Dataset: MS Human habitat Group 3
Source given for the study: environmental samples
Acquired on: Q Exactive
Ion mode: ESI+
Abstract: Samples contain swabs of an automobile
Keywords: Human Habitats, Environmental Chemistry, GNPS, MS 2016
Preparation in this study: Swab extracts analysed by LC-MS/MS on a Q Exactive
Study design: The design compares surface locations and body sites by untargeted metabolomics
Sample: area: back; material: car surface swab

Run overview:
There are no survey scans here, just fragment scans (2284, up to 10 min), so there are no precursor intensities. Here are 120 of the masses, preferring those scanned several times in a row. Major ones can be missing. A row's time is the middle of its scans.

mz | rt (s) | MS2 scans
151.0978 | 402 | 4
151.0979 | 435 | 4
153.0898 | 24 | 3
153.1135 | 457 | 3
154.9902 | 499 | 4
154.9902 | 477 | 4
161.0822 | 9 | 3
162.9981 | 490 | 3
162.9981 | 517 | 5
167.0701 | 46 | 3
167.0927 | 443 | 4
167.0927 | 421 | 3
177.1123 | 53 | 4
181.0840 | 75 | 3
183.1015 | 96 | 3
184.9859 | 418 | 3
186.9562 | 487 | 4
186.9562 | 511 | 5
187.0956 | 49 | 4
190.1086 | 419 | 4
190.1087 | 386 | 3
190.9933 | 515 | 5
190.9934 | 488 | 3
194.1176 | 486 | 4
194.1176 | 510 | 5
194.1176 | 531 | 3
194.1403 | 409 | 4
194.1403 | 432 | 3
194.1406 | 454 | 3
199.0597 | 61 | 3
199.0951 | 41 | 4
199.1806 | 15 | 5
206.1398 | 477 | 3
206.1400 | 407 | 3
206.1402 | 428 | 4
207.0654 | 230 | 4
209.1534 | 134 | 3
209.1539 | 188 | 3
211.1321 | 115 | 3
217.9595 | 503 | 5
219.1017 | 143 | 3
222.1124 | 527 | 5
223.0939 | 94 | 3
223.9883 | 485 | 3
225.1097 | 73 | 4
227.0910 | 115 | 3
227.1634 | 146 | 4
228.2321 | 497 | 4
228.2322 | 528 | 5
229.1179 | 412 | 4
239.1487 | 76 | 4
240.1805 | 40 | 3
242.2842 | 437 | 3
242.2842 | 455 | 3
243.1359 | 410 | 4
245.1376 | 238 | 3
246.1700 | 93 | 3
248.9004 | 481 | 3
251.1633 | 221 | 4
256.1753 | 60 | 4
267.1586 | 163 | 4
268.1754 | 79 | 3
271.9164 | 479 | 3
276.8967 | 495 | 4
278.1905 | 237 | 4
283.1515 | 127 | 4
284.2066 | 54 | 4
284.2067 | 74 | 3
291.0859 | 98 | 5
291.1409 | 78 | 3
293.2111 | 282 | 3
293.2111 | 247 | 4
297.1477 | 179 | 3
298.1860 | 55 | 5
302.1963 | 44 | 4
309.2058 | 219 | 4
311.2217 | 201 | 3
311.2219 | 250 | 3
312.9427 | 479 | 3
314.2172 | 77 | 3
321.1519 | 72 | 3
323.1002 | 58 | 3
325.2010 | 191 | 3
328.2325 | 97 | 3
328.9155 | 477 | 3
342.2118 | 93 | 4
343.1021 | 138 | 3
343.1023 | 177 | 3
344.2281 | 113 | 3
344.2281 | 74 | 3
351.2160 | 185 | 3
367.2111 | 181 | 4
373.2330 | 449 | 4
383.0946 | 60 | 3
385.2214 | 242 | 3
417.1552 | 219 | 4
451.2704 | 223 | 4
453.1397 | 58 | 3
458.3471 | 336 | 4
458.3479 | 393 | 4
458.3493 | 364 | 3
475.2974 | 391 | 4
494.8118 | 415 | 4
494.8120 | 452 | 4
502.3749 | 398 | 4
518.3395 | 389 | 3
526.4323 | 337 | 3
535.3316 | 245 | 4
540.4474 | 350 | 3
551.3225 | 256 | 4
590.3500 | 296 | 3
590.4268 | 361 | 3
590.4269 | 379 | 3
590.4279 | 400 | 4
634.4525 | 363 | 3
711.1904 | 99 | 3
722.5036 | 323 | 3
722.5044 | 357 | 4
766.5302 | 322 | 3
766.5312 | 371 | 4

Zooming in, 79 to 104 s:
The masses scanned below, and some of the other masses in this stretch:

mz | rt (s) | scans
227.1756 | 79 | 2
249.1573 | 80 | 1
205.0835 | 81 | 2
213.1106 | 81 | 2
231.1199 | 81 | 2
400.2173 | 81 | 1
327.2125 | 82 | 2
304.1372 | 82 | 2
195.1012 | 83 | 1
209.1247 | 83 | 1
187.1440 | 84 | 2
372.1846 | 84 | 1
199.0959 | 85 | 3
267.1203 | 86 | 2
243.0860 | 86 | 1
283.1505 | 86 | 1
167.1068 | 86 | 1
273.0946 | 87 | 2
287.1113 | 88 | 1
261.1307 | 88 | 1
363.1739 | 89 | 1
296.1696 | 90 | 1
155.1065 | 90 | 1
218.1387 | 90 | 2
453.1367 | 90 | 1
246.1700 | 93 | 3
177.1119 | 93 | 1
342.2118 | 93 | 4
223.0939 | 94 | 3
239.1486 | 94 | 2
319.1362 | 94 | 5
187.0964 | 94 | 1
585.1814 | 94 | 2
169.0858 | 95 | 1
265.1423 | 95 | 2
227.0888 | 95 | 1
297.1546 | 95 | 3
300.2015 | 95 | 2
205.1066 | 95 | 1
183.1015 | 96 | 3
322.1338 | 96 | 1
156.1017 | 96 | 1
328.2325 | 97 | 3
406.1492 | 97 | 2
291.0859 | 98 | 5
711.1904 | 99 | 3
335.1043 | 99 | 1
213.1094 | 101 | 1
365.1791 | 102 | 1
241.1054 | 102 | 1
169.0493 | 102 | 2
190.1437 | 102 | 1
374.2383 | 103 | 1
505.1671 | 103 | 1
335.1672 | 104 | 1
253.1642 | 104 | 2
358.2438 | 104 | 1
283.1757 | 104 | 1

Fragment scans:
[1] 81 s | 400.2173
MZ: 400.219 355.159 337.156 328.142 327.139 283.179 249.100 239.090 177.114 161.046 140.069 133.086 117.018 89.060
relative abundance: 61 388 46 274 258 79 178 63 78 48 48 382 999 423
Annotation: Ion C16H34NO10+, likely [M+NH4]+ of C16H30O10; structure open.
Peak assignments:
  89.060 = C4H9O2+
  117.018 = C4H5O4+
  355.159 = C14H27O10+ (loss of C2H7N)
  400.219 = C16H34NO10+ precursor
Structure candidates for C16H30O10 [M+NH4]+, most likely first:
  CCOCCOCCOCCOC(=O)C(=O)OCCOCCOCCO (in silico): 0.09
  CCOC(=O)C(=O)OCCOCCOCCOCCOCCOCCO (in silico): 0.04
  CCOCCOCCOCCOCCOCCOCCOC(=O)C(=O)O (in silico): 0.04
  none of these: 0.83

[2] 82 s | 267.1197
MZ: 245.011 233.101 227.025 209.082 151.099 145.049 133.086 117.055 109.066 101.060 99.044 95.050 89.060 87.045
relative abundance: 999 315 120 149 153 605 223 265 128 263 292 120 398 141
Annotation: By mass alone: 117.055 C5H9O3+, 101.060 C5H9O2+, 99.044 C5H7O2+, 89.060 C4H9O2+.

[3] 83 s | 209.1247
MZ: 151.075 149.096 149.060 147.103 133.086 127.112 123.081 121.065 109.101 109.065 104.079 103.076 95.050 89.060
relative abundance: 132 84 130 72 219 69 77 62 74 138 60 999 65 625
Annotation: By mass alone: 109.101 C8H13+, 103.076 C5H11O2+, 89.060 C4H9O2+. Candidate ion formulas, none certain: C6H17N4O4+ 0.11.

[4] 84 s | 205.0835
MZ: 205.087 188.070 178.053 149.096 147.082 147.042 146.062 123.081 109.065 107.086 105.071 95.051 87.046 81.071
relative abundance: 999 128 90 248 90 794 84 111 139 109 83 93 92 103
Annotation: By mass alone: 109.065 C7H9O+, 107.086 C8H11+.

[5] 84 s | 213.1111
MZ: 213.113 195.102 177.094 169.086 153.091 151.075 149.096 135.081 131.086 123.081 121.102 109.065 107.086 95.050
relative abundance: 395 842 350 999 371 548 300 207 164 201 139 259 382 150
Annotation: Composition C11H17O4+; not identified further. This scan alone may not settle the call.
Peak assignments:
  95.050 = C6H7O+
  107.086 = C8H11+
  109.065 = C7H9O+
  121.102 = C9H13+ (loss of C2H4O4)
  131.086 = C10H11+
  149.096 = C10H13O+ (loss of CH2O2 + H2O)
  151.075 = C9H11O2+ (loss of C2H6O2)
  153.091 = C9H13O2+ (loss of C2H4O2)
  169.086 = C9H13O3+ (loss of C2H4O)
  195.102 = C11H15O3+ (loss of H2O)
  213.113 = C11H17O4+ precursor

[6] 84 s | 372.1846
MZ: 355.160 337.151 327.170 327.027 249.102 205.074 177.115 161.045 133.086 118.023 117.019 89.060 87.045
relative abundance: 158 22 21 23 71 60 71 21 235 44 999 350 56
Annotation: Ion C14H30NO10+, likely [M+NH4]+ of C14H26O10; structure open.
Peak assignments:
  89.060 = C4H9O2+
  117.019 = C4H5O4+
  355.160 = C14H27O10+ (loss of NH3)
Structure candidates for C14H26O10 [M+NH4]+, most likely first:
  O=C(O)C(=O)OCCOCCOCCOCCOCCOCCO (in silico): 0.22
  none of these: 0.78

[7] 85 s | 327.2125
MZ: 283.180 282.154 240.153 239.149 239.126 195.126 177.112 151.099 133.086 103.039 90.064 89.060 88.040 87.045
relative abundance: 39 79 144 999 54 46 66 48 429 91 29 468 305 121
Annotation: Ion C13H31N2O7+, likely [M+NH4]+ of C13H27NO7; structure open.
Peak assignments:
  87.045 = C4H7O2+
  88.040 = C3H6NO2+
  89.060 = C4H9O2+
  103.039 = C4H7O3+
  177.112 = C8H17O4+
  239.149 = C10H23O6+ (loss of C3H8N2O)
  282.154 = C11H24NO7+ (loss of C2H7N)

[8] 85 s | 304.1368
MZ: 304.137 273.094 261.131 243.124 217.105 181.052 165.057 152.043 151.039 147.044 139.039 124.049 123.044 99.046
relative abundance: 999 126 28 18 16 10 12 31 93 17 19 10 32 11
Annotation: Precursor loses CH5N to 273.094, HNCO to 261.131. By mass alone: 123.044 C7H7O2+.

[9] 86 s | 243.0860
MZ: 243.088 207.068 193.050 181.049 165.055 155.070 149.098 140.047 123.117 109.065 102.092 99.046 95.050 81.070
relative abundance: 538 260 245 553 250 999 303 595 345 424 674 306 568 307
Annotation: By mass alone: 109.065 C7H9O+, 95.050 C6H7O+, 81.070 C6H9+.

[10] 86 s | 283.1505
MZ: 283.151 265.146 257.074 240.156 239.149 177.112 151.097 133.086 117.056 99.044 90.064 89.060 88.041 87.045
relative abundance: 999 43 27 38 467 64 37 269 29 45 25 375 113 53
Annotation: Ion formula probably C13H24NaO5+. This scan alone may not settle the call.
Peak assignments:
  87.045 = C4H7O2+
  89.060 = C4H9O2+
  99.044 = C5H7O2+
  151.097 = C6H15O4+
  177.112 = C8H17O4+
  283.151 = C13H24NaO5+ precursor

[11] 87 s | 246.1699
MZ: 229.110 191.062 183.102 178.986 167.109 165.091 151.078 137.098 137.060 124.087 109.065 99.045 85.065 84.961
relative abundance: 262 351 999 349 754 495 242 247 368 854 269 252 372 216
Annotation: Composition C12H24NO4+; not identified further. This scan alone may not settle the call.

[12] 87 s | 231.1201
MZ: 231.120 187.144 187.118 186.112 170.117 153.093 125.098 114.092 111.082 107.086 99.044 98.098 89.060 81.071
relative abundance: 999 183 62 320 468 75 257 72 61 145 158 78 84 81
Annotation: Composition C9H20NaO5+; not identified further. This ion alone may not settle the call.

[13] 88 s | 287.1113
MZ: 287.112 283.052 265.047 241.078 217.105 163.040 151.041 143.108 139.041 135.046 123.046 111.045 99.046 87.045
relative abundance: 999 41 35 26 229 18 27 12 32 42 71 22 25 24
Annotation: Ion formula probably C13H19O7+. This scan alone may not settle the call.

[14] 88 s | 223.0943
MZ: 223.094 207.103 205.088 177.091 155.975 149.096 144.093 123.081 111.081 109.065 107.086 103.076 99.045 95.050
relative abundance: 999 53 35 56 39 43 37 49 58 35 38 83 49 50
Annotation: Composition C10H16NaO4+; not identified further. This scan alone may not settle the call.

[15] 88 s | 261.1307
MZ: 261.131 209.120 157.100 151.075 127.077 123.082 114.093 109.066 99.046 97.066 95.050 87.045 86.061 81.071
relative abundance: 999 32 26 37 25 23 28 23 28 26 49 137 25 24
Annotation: Ion formula probably C10H22NaO6+. This ion alone may not settle the call.

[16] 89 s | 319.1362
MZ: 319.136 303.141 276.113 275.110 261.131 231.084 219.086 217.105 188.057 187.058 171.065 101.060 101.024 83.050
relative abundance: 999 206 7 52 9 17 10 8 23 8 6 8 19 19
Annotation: Ion formula probably C12H24NaO8+.

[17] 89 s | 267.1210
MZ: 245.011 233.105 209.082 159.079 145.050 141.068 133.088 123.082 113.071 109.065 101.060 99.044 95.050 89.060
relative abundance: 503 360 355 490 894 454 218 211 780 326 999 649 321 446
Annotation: By mass alone: 113.071 C5H9N2O+, 109.065 C7H9O+, 101.060 C5H9O2+, 99.044 C5H7O2+, 95.050 C6H7O+, 89.060 C4H9O2+.

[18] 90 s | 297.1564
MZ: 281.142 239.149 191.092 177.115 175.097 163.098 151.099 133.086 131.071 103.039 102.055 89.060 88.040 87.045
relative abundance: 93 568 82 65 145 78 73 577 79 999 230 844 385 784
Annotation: Probably not a sample metabolite as such: magnesium adduct ion, MgC17H23NO2+.

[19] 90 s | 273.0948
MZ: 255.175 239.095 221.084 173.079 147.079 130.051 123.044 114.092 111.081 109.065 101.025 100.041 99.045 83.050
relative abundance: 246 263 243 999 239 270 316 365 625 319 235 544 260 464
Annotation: By mass alone: 123.044 C7H7O2+, 114.092 C6H12NO+, 111.081 C7H11O+, 109.065 C7H9O+, 83.050 C5H7O+.

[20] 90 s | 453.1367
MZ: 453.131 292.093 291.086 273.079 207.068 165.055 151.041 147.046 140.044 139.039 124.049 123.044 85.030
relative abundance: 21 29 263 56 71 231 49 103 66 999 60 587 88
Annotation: Tentatively Catechin 7-O-glucopyranoside, OCC1OC(Oc2cc(O)c3c(c2)OC(c2ccc(O)c(O)c2)C(O)C3)C(O)C(O)C1O or a related isomer (C21H24O11, [M+H]+).
Peak assignments:
  123.044 = C7H7O2+
  139.039 = C7H7O3+
  165.055 = C9H9O3+
  291.086 = C15H15O6+

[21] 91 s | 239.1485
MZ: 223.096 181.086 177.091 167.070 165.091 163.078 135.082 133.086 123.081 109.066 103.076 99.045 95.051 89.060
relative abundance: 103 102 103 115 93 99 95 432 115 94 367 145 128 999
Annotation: Tentatively pentaethylene glycol, OCCOCCOCCOCCOCCO or a related isomer (C10H22O6, [M+H]+).
Peak assignments:
  89.060 = C4H9O2+
  99.045 = C5H7O2+
  103.076 = C5H11O2+
Structure candidates for C10H22O6 [M+H]+, most likely first:
  pentaethylene glycol, OCCOCCOCCOCCOCCO: 0.43
  none of these: 0.57

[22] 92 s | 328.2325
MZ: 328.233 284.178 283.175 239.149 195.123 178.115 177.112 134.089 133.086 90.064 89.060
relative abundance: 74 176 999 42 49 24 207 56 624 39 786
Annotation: [M+NH4]+ of C14H30O7; best candidate, uncertain: CCOCCOCCOCCOCCOCCOCCO.
Peak assignments:
  89.060 = C4H9O2+
  177.112 = C8H17O4+
  195.123 = C8H19O5+
  239.149 = C10H23O6+ (loss of C4H11NO)
  283.175 = C12H27O7+ (loss of C2H7N)
  328.233 = C14H34NO7+ precursor
Structure candidates for C14H30O7 [M+NH4]+, most likely first:
  CCOCCOCCOCCOCCOCCOCCO: 0.62
  none of these: 0.38

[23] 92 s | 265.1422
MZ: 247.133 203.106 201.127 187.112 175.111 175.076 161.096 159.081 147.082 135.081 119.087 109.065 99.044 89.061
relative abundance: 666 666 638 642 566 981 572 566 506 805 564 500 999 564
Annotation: Precursor loses H2O to 247.133, CH2O2 + H2O to 201.127. Candidate ion formulas, none certain: C15H21O4+ 0.58. Assuming C15H21O4+: fragments: 247.133 C15H19O3+, 203.106 C13H15O2+, 201.127 C14H17O+, 187.112 C13H15O+, 175.111 C12H15O+, 175.076 C11H11O2+, 161.096 C11H13O+, 159.081 C11H11O+, 109.065 C7H9O+, 99.044 C5H7O2+. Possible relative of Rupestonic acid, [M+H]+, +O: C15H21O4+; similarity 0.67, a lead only.

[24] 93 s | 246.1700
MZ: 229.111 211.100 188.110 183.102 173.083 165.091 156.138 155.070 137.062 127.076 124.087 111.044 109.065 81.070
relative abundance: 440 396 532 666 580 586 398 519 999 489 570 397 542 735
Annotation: Ion formula probably C12H24NO4+.

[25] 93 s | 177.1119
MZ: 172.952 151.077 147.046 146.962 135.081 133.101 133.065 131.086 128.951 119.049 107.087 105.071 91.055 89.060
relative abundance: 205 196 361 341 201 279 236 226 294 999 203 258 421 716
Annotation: Ion formula probably C8H17O4+. Some main peaks are unassigned, so the spectrum may be mixed.

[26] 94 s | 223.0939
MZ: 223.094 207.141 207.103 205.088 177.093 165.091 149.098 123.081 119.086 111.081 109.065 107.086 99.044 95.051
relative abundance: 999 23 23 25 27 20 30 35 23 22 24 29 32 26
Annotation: Ion C10H16NaO4+, likely [M+Na]+ of C10H16O4; structure open.

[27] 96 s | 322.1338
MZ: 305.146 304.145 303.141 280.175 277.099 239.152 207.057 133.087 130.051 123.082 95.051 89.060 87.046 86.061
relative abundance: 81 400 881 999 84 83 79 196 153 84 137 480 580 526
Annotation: By mass alone: 89.060 C4H9O2+, 86.061 C4H8NO+.

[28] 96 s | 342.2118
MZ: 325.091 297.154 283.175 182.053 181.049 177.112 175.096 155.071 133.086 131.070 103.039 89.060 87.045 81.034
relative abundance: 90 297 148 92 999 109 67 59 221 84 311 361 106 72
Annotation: Ion formula probably C14H32NO8+.
Peak assignments:
  81.034 = C5H5O+
  87.045 = C4H7O2+
  89.060 = C4H9O2+
  103.039 = C4H7O3+
  131.070 = C6H11O3+
  155.071 = C8H11O3+
  175.096 = C8H15O4+
  177.112 = C8H17O4+
  181.049 = C9H9O4+
  283.175 = C12H27O7+ (loss of C2H5NO)
  297.154 = C12H25O8+ (loss of C2H7N)

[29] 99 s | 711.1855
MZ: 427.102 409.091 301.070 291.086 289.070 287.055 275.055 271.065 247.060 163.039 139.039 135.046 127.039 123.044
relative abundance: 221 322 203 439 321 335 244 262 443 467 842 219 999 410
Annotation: Candidate ion formulas, none certain: C42H31O11+ 0.46; C30H35N2O18+ 0.17.

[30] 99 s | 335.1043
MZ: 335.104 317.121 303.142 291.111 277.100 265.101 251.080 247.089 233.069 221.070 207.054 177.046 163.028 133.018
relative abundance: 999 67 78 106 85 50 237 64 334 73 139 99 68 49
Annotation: Reads as metal adduct ion.

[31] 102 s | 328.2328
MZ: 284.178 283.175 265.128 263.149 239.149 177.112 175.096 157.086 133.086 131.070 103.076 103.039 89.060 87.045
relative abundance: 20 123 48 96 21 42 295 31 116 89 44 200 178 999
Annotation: Ion C14H34NO7+, likely [M+NH4]+ of C14H30O7; structure open.
Peak assignments:
  87.045 = C4H7O2+
  89.060 = C4H9O2+
  103.039 = C4H7O3+
  103.076 = C5H11O2+
  131.070 = C6H11O3+
  175.096 = C8H15O4+
  177.112 = C8H17O4+
  283.175 = C12H27O7+ (loss of C2H7N)

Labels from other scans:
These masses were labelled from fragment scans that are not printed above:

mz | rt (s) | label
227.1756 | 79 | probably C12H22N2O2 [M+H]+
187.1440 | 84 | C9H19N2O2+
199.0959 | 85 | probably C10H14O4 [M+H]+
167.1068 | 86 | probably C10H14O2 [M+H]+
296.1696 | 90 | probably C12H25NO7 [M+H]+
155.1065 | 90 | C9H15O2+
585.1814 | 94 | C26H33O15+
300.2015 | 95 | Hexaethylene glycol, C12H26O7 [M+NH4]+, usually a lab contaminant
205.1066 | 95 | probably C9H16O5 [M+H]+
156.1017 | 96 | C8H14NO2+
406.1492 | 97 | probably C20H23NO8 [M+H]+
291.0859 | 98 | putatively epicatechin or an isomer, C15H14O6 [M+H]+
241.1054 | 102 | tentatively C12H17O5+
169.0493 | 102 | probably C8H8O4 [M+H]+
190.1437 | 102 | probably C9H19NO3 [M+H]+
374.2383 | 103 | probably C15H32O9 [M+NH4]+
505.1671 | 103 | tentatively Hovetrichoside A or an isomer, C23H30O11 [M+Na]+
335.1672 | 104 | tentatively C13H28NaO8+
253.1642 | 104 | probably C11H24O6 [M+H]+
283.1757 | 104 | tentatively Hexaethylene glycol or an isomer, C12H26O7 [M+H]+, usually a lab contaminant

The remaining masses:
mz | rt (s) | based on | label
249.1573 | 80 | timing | probably [M+Na]+ of the molecule that gives 227.1756 (C12H22N2O2)
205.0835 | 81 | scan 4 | not assigned
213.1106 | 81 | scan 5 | probably C11H17O4+
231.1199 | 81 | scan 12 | probably C9H20NaO5+
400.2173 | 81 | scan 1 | probably C16H30O10 [M+NH4]+
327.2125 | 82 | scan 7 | probably C13H27NO7 [M+NH4]+
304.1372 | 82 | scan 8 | not assigned
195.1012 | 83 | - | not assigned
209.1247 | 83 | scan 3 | not assigned
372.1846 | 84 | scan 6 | probably C14H26O10 [M+NH4]+
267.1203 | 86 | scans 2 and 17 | not assigned
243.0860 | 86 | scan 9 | not assigned
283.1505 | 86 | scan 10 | tentatively C13H24NaO5+
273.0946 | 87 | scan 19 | not assigned
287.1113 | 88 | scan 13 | tentatively C13H19O7+
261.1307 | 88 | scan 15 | tentatively C10H22NaO6+
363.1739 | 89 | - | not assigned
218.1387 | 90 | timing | probably [M+NH4]+ of the molecule that gives 223.0939 (C10H16O4)
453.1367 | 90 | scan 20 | tentatively Catechin 7-O-glucopyranoside or an isomer, C21H24O11 [M+H]+
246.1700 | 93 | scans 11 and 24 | probably C12H24NO4+
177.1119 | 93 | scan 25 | tentatively C8H17O4+ (the spectrum may be mixed)
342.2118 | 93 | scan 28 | tentatively C14H32NO8+
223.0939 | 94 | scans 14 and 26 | probably C10H16O4 [M+Na]+
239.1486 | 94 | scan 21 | tentatively pentaethylene glycol or an isomer, C10H22O6 [M+H]+, usually a lab contaminant
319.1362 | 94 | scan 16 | tentatively C12H24NaO8+
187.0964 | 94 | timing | probably [M+H-H2O]+ of the molecule that gives 205.1066 (C9H16O5)
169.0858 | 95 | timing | probably [M+H-2H2O]+ of the molecule that gives 205.1066 (C9H16O5)
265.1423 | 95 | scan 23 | not assigned
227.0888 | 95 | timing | probably [M+Na]+ of the molecule that gives 205.1066 (C9H16O5)
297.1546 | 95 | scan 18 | probably a magnesium adduct ion
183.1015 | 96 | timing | probably [M+H-H2O]+ of the molecule that gives 223.0939 (C10H16O4)
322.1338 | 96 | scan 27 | not assigned
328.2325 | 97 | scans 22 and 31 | tentatively CCOCCOCCOCCOCCOCCOCCO, C14H30O7 [M+NH4]+, usually a lab contaminant
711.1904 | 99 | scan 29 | not assigned
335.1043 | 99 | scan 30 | probably a metal adduct ion
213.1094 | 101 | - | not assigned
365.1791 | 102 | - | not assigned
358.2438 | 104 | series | likely a PEG-type polymer or detergent, one of a series 44.026 Da apart in neutral mass

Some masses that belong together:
- At 79 s, 2 masses probably come from one molecule, C12H22N2O2: 227.1756 [M+H]+ and 249.1573 [M+Na]+.
- At 94 s, 3 masses probably come from one molecule, C10H16O4: 223.0939 [M+Na]+, 218.1387 [M+NH4]+ and 183.1015 [M+H-H2O]+.
- At 95 s, 4 masses probably come from one molecule, C9H16O5: 205.1066 [M+H]+, 227.0888 [M+Na]+, 187.0964 [M+H-H2O]+ and 169.0858 [M+H-2H2O]+.